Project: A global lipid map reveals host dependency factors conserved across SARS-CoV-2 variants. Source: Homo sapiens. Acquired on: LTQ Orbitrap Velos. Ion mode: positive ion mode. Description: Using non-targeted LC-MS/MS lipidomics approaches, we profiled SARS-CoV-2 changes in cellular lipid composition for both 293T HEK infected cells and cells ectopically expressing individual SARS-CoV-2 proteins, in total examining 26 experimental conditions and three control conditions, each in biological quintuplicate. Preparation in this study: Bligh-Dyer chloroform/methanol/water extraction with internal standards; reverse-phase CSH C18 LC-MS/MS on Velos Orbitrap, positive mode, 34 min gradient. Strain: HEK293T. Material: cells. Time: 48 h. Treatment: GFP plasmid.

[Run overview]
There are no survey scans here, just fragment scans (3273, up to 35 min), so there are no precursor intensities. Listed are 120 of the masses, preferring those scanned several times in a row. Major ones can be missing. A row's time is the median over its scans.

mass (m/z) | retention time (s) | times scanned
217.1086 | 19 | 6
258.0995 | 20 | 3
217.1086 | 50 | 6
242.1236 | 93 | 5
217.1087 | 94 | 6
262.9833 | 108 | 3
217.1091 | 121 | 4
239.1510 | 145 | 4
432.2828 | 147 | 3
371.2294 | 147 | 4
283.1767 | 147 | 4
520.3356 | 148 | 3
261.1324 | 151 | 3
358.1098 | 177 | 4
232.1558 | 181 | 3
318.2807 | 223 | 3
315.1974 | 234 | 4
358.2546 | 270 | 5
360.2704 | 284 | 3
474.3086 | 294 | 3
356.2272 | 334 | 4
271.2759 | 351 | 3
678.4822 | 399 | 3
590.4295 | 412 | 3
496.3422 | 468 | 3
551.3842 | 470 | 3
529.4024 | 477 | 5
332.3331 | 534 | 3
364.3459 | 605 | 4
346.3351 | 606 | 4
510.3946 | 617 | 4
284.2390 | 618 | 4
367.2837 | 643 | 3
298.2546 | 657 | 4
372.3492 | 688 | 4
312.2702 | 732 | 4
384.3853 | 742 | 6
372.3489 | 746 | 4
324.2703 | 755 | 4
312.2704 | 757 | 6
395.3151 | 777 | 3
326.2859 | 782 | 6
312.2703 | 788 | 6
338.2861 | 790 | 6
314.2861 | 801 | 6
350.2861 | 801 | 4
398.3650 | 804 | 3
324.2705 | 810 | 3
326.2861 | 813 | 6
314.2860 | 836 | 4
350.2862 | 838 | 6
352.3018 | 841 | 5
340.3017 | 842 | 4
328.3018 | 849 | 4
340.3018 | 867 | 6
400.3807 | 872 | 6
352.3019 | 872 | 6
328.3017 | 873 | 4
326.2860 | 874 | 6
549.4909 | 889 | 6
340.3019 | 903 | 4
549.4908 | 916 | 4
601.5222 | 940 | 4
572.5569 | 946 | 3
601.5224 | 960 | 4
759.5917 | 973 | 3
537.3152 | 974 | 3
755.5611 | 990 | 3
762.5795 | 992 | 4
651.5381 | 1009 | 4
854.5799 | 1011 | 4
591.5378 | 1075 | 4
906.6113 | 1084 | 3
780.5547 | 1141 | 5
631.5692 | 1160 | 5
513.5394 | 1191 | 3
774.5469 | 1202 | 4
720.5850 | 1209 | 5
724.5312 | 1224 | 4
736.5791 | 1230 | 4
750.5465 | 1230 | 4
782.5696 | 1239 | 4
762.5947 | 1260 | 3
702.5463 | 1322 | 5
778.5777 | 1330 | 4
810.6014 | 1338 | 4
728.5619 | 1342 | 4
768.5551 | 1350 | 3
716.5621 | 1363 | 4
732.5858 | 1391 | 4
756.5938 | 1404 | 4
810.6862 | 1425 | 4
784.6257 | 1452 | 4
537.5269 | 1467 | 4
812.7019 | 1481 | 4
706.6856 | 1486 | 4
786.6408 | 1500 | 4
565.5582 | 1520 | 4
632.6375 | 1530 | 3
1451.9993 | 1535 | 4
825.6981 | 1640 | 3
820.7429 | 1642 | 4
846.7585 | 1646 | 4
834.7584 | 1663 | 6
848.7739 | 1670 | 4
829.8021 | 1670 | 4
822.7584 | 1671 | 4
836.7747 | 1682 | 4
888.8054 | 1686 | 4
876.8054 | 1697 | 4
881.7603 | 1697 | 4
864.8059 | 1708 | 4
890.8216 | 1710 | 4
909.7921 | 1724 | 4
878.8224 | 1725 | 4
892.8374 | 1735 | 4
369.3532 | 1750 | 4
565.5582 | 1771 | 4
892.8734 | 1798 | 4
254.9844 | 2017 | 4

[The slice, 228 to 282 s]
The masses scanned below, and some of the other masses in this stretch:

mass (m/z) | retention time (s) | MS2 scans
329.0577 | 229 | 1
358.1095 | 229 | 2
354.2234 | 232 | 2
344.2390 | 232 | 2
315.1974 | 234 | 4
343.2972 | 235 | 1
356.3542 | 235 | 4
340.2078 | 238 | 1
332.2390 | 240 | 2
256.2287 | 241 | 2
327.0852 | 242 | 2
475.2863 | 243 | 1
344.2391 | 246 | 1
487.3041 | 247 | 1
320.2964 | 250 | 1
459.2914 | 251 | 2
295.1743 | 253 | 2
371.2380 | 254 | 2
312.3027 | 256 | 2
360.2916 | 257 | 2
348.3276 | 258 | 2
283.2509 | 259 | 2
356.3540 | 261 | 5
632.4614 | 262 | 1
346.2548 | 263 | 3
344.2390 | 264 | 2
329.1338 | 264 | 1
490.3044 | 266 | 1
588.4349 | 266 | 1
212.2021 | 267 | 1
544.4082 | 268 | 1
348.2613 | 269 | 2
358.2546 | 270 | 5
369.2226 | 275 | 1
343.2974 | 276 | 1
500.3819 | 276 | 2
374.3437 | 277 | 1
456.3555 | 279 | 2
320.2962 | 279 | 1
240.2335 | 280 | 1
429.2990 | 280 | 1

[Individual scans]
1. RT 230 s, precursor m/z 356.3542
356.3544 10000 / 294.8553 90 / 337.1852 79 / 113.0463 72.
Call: Composition C22H46NO2+; not identified further.

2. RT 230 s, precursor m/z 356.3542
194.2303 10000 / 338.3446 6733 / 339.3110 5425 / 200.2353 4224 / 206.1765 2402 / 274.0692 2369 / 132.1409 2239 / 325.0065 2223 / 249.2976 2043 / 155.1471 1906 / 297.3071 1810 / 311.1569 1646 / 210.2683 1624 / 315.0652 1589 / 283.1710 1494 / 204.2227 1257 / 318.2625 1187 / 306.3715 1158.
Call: Best ion formula, uncertain: C22H46NO2+. Some main peaks are unassigned, so the spectrum may be mixed.

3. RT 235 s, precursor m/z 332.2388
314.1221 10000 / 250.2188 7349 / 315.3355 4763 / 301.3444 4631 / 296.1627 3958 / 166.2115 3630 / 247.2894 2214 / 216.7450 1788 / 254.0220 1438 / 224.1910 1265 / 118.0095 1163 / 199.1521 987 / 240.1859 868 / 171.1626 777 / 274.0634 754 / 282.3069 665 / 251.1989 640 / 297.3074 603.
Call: Best ion formula, uncertain: C24H30N+. This scan alone may not settle the call. Some main peaks are unassigned, so the spectrum may be mixed.

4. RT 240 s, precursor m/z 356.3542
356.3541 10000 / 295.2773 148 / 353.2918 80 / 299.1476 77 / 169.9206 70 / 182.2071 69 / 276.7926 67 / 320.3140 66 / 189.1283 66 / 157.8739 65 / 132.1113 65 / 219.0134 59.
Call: Best ion formula, uncertain: C22H46NO2+.

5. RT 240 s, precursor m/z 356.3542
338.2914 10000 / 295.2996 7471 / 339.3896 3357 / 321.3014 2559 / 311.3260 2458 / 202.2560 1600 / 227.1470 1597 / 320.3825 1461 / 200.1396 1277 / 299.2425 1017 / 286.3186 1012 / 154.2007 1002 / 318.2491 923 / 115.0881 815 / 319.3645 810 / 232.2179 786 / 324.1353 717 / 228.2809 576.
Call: Best ion formula, uncertain: C22H46NO2+. Some main peaks are unassigned, so the spectrum may be mixed.

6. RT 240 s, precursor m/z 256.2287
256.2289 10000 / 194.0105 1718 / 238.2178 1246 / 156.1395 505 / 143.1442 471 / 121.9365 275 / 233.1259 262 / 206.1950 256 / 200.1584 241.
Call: Composition C15H30NO2+; not identified further. This scan alone may not settle the call.

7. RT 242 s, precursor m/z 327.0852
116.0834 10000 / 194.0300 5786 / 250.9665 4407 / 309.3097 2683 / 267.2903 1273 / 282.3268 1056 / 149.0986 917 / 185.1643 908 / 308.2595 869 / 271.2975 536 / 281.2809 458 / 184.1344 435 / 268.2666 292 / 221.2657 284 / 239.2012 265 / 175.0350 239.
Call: Best ion formula, uncertain: C16H16NaO6+. Some main peaks are unassigned, so the spectrum may be mixed.

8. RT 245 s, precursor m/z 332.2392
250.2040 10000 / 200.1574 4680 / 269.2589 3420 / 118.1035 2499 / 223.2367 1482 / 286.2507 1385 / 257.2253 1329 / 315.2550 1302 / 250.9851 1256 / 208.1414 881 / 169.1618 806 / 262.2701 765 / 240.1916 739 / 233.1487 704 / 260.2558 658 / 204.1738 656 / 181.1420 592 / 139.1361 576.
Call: Best ion formula, uncertain: C24H30N+. This scan alone may not settle the call. Some main peaks are unassigned, so the spectrum may be mixed.

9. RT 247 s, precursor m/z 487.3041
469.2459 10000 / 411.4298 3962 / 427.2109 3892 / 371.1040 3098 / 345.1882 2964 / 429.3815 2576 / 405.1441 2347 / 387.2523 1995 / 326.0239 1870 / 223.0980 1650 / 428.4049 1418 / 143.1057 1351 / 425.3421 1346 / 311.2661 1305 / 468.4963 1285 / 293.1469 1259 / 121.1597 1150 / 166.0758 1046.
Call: Best ion formula, uncertain: C24H43N2O8+. Another ion of the same compound would help confirm this. Some main peaks are unassigned, so the spectrum may be mixed.

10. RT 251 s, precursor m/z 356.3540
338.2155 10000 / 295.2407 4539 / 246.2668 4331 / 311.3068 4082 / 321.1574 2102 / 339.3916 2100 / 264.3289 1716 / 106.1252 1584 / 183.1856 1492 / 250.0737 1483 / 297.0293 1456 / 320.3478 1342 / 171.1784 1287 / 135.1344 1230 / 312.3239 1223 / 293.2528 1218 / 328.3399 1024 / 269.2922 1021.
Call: Best ion formula, uncertain: C22H46NO2+. Some main peaks are unassigned, so the spectrum may be mixed.

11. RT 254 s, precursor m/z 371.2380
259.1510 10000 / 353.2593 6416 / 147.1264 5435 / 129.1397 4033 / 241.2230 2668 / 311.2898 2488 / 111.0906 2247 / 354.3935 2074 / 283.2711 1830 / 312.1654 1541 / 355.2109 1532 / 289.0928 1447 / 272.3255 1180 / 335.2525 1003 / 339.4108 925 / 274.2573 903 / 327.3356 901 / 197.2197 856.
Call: Mass differences fit C3H9N to 312.1654. Fragments with one fitting formula: 129.1397 C7H17N2+.

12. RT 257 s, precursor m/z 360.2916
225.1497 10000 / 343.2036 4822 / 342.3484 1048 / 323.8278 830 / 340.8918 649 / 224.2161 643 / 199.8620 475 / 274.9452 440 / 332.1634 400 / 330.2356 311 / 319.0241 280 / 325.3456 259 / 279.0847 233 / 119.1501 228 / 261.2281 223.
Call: Best ion formula, uncertain: C23H38NO2+. This scan alone may not settle the call. Some main peaks are unassigned, so the spectrum may be mixed.

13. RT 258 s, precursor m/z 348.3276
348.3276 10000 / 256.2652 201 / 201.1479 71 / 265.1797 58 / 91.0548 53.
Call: Composition C23H42NO+; not identified further.
Peaks: m/z 348.3276 precursor | m/z 256.2652 C16H34NO+ | m/z 91.0548 C7H7+

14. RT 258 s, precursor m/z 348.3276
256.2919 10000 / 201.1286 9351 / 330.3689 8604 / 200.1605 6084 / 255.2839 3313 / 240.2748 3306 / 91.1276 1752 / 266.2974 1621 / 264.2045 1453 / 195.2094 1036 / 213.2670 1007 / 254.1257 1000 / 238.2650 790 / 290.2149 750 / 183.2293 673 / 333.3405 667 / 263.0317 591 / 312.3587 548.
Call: Composition C23H42NO+; not identified further. This scan alone may not settle the call. Some main peaks are unassigned, so the spectrum may be mixed.

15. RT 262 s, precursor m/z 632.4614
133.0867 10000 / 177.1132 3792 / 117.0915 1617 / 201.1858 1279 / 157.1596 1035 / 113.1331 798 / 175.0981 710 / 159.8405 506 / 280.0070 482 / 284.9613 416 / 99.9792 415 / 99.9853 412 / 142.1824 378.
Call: Tentatively CCCCCCCCOCCOCCOCCOCCOCCOCCOCCOCCOCCOCCOCCO (C30H62O12, [M+NH4]+).
Structure candidates for C30H62O12 [M+NH4]+, most likely first: CCCCCCCCOCCOCCOCCOCCOCCOCCOCCOCCOCCOCCOCCO (0.65) | not listed (0.35)
Peaks: m/z 201.1858 C12H25O2+ | m/z 177.1132 C8H17O4+ | m/z 175.0981 C8H15O4+ | m/z 157.1596 C10H21O+ | m/z 133.0867 C6H13O3+ | m/z 117.0915 C6H13O2+ | m/z 113.1331 C8H17+

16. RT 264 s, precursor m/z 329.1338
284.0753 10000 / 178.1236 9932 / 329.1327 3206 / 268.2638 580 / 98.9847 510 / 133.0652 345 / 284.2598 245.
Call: Tentative formulas, best first: C18H21N2O2S+, score 0.27. Mass differences fit C2H7N to 284.0753.

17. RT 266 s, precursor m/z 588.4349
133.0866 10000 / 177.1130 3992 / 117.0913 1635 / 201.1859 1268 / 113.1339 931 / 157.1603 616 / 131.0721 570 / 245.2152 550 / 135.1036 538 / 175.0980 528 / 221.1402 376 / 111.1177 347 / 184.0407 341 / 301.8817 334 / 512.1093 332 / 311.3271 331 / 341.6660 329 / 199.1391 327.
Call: Tentatively CCCCCCCCOCCOCCOCCOCCOCCOCCOCCOCCOCCOCCO (C28H58O11, [M+NH4]+).
Structure candidates for C28H58O11 [M+NH4]+, most likely first: CCCCCCCCOCCOCCOCCOCCOCCOCCOCCOCCOCCOCCO (0.59) | CCCCC(CC)COCCOCCOCCOCCOCCOCCOCCOCCOCCOCCO (0.05) | not listed (0.36)
Peaks: m/z 201.1859 C12H25O2+ | m/z 177.1130 C8H17O4+ | m/z 175.0980 C8H15O4+ | m/z 157.1603 C10H21O+ | m/z 133.0866 C6H13O3+ | m/z 117.0913 C6H13O2+ | m/z 113.1339 C8H17+

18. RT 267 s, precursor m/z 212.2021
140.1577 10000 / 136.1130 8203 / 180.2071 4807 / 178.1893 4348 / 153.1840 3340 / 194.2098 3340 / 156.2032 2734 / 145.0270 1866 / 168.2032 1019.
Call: Best ion formula, uncertain: C13H26NO+. Some main peaks are unassigned, so the spectrum may be mixed.

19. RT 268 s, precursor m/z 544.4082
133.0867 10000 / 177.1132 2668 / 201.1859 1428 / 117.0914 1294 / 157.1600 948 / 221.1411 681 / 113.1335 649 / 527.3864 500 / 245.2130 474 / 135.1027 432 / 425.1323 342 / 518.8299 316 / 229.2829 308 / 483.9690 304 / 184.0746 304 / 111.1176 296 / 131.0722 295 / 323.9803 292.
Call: Tentatively CCCCCCCCOCCOCCOCCOCCOCCOCCOCCOCCOCCO (C26H54O10, [M+NH4]+).
Structure candidates for C26H54O10 [M+NH4]+, most likely first: CCCCCCCCOCCOCCOCCOCCOCCOCCOCCOCCOCCO (0.53) | CCCCC(CC)COCCOCCOCCOCCOCCOCCOCCOCCOCCO (0.06) | not listed (0.41)
Peaks: m/z 245.2130 C14H29O3+ | m/z 201.1859 C12H25O2+ | m/z 177.1132 C8H17O4+ | m/z 157.1600 C10H21O+ | m/z 135.1027 C6H15O3+ | m/z 133.0867 C6H13O3+ | m/z 117.0914 C6H13O2+ | m/z 113.1335 C8H17+

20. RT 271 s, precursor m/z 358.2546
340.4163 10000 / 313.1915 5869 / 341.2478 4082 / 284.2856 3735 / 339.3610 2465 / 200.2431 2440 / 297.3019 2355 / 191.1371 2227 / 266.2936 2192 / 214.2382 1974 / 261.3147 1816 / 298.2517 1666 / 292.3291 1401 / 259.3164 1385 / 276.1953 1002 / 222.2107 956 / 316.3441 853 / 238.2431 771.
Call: Best ion formula, uncertain: C26H32N+. This scan alone may not settle the call. Some main peaks are unassigned, so the spectrum may be mixed.

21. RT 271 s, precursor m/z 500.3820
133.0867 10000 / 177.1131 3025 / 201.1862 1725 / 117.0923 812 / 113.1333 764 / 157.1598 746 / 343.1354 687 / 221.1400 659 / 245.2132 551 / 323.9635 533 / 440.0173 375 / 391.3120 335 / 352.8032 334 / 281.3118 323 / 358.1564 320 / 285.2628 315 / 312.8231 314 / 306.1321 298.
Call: C24H54NO9+; most likely C24H50O9 as [M+NH4]+. No structure assigned.
Structure candidates for C24H50O9 [M+NH4]+, most likely first: CCCCCCCCOCCOCCOCCOCCOCCOCCOCCOCCO (0.47) | CCCCC(CC)COCCOCCOCCOCCOCCOCCOCCOCCO (0.09) | not listed (0.44)
Peaks: m/z 245.2132 C14H29O3+ | m/z 221.1400 C10H21O5+ | m/z 201.1862 C12H25O2+ | m/z 177.1131 C8H17O4+ | m/z 157.1598 C10H21O+ | m/z 133.0867 C6H13O3+ | m/z 117.0923 C6H13O2+ | m/z 113.1333 C8H17+

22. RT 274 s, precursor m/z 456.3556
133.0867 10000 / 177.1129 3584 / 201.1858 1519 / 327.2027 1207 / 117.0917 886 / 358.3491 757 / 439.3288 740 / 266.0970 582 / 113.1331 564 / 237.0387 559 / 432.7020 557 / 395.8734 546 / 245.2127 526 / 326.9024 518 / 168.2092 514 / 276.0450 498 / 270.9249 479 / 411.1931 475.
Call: C22H50NO8+; most likely C22H46O8 as [M+NH4]+. No structure assigned.
Peaks: m/z 439.3288 C22H47O8+ | m/z 327.2027 C14H31O8+ | m/z 245.2127 C14H29O3+ | m/z 201.1858 C12H25O2+ | m/z 177.1129 C8H17O4+ | m/z 133.0867 C6H13O3+ | m/z 117.0917 C6H13O2+ | m/z 113.1331 C8H17+

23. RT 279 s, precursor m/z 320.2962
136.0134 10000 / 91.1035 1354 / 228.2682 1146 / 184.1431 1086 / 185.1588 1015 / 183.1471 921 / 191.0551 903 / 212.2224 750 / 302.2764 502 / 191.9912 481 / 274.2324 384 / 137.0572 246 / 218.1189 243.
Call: Best ion formula, uncertain: C21H38NO+. This scan alone may not settle the call. Some main peaks are unassigned, so the spectrum may be mixed.

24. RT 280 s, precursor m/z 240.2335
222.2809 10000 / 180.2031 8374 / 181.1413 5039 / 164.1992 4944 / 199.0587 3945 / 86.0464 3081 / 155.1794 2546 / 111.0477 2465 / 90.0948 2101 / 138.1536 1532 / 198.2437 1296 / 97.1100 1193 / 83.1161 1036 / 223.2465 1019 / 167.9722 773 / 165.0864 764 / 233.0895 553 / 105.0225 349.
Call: Best ion formula, uncertain: C15H30NO+. This scan alone may not settle the call. Some main peaks are unassigned, so the spectrum may be mixed.

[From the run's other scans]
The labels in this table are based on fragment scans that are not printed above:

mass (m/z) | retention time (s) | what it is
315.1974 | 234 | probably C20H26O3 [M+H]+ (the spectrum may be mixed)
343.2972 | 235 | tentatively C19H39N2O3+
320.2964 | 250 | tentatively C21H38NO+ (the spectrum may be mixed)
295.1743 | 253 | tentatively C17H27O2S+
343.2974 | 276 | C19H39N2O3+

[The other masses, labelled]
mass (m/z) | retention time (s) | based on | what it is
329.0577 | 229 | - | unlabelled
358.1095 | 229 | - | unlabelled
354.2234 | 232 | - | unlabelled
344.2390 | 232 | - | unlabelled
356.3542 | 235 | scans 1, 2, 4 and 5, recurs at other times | probably C22H46NO2+ (perhaps background, or a peak's tail)
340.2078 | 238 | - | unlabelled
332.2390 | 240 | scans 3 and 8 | tentatively C24H30N+ (the spectrum may be mixed)
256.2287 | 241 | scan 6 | probably C15H30NO2+
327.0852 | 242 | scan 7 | tentatively C16H16NaO6+ (the spectrum may be mixed)
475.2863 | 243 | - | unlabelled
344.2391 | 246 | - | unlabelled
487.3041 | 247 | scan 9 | tentatively C24H43N2O8+ (the spectrum may be mixed)
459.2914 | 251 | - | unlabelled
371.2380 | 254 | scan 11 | unlabelled
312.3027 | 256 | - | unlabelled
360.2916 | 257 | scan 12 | tentatively C23H38NO2+ (the spectrum may be mixed)
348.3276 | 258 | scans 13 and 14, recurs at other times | C23H42NO+ (perhaps background, or a peak's tail)
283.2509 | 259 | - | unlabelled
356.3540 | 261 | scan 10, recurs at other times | tentatively C22H46NO2+ (the spectrum may be mixed) (perhaps background, or a peak's tail)
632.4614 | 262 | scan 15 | tentatively CCCCCCCCOCCOCCOCCOCCOCCOCCOCCOCCOCCOCCOCCO, C30H62O12 [M+NH4]+, usually a lab contaminant
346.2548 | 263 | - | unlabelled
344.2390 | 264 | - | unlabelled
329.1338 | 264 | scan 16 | unlabelled
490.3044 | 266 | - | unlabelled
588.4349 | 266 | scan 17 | tentatively CCCCCCCCOCCOCCOCCOCCOCCOCCOCCOCCOCCOCCO, C28H58O11 [M+NH4]+, usually a lab contaminant
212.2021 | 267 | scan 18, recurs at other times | tentatively C13H26NO+ (the spectrum may be mixed) (perhaps background, or a peak's tail)
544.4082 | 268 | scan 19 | tentatively CCCCCCCCOCCOCCOCCOCCOCCOCCOCCOCCOCCO, C26H54O10 [M+NH4]+, usually a lab contaminant
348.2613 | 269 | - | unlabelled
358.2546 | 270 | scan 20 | tentatively C26H32N+ (the spectrum may be mixed)
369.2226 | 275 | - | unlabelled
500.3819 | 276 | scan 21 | probably C24H50O9 [M+NH4]+, in a PEG-type series, so probably a contaminant
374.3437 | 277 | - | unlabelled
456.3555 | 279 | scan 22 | probably C22H46O8 [M+NH4]+, in a PEG-type series, so probably a contaminant
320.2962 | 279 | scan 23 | tentatively C21H38NO+ (the spectrum may be mixed)
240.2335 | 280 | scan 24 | tentatively C15H30NO+ (the spectrum may be mixed)
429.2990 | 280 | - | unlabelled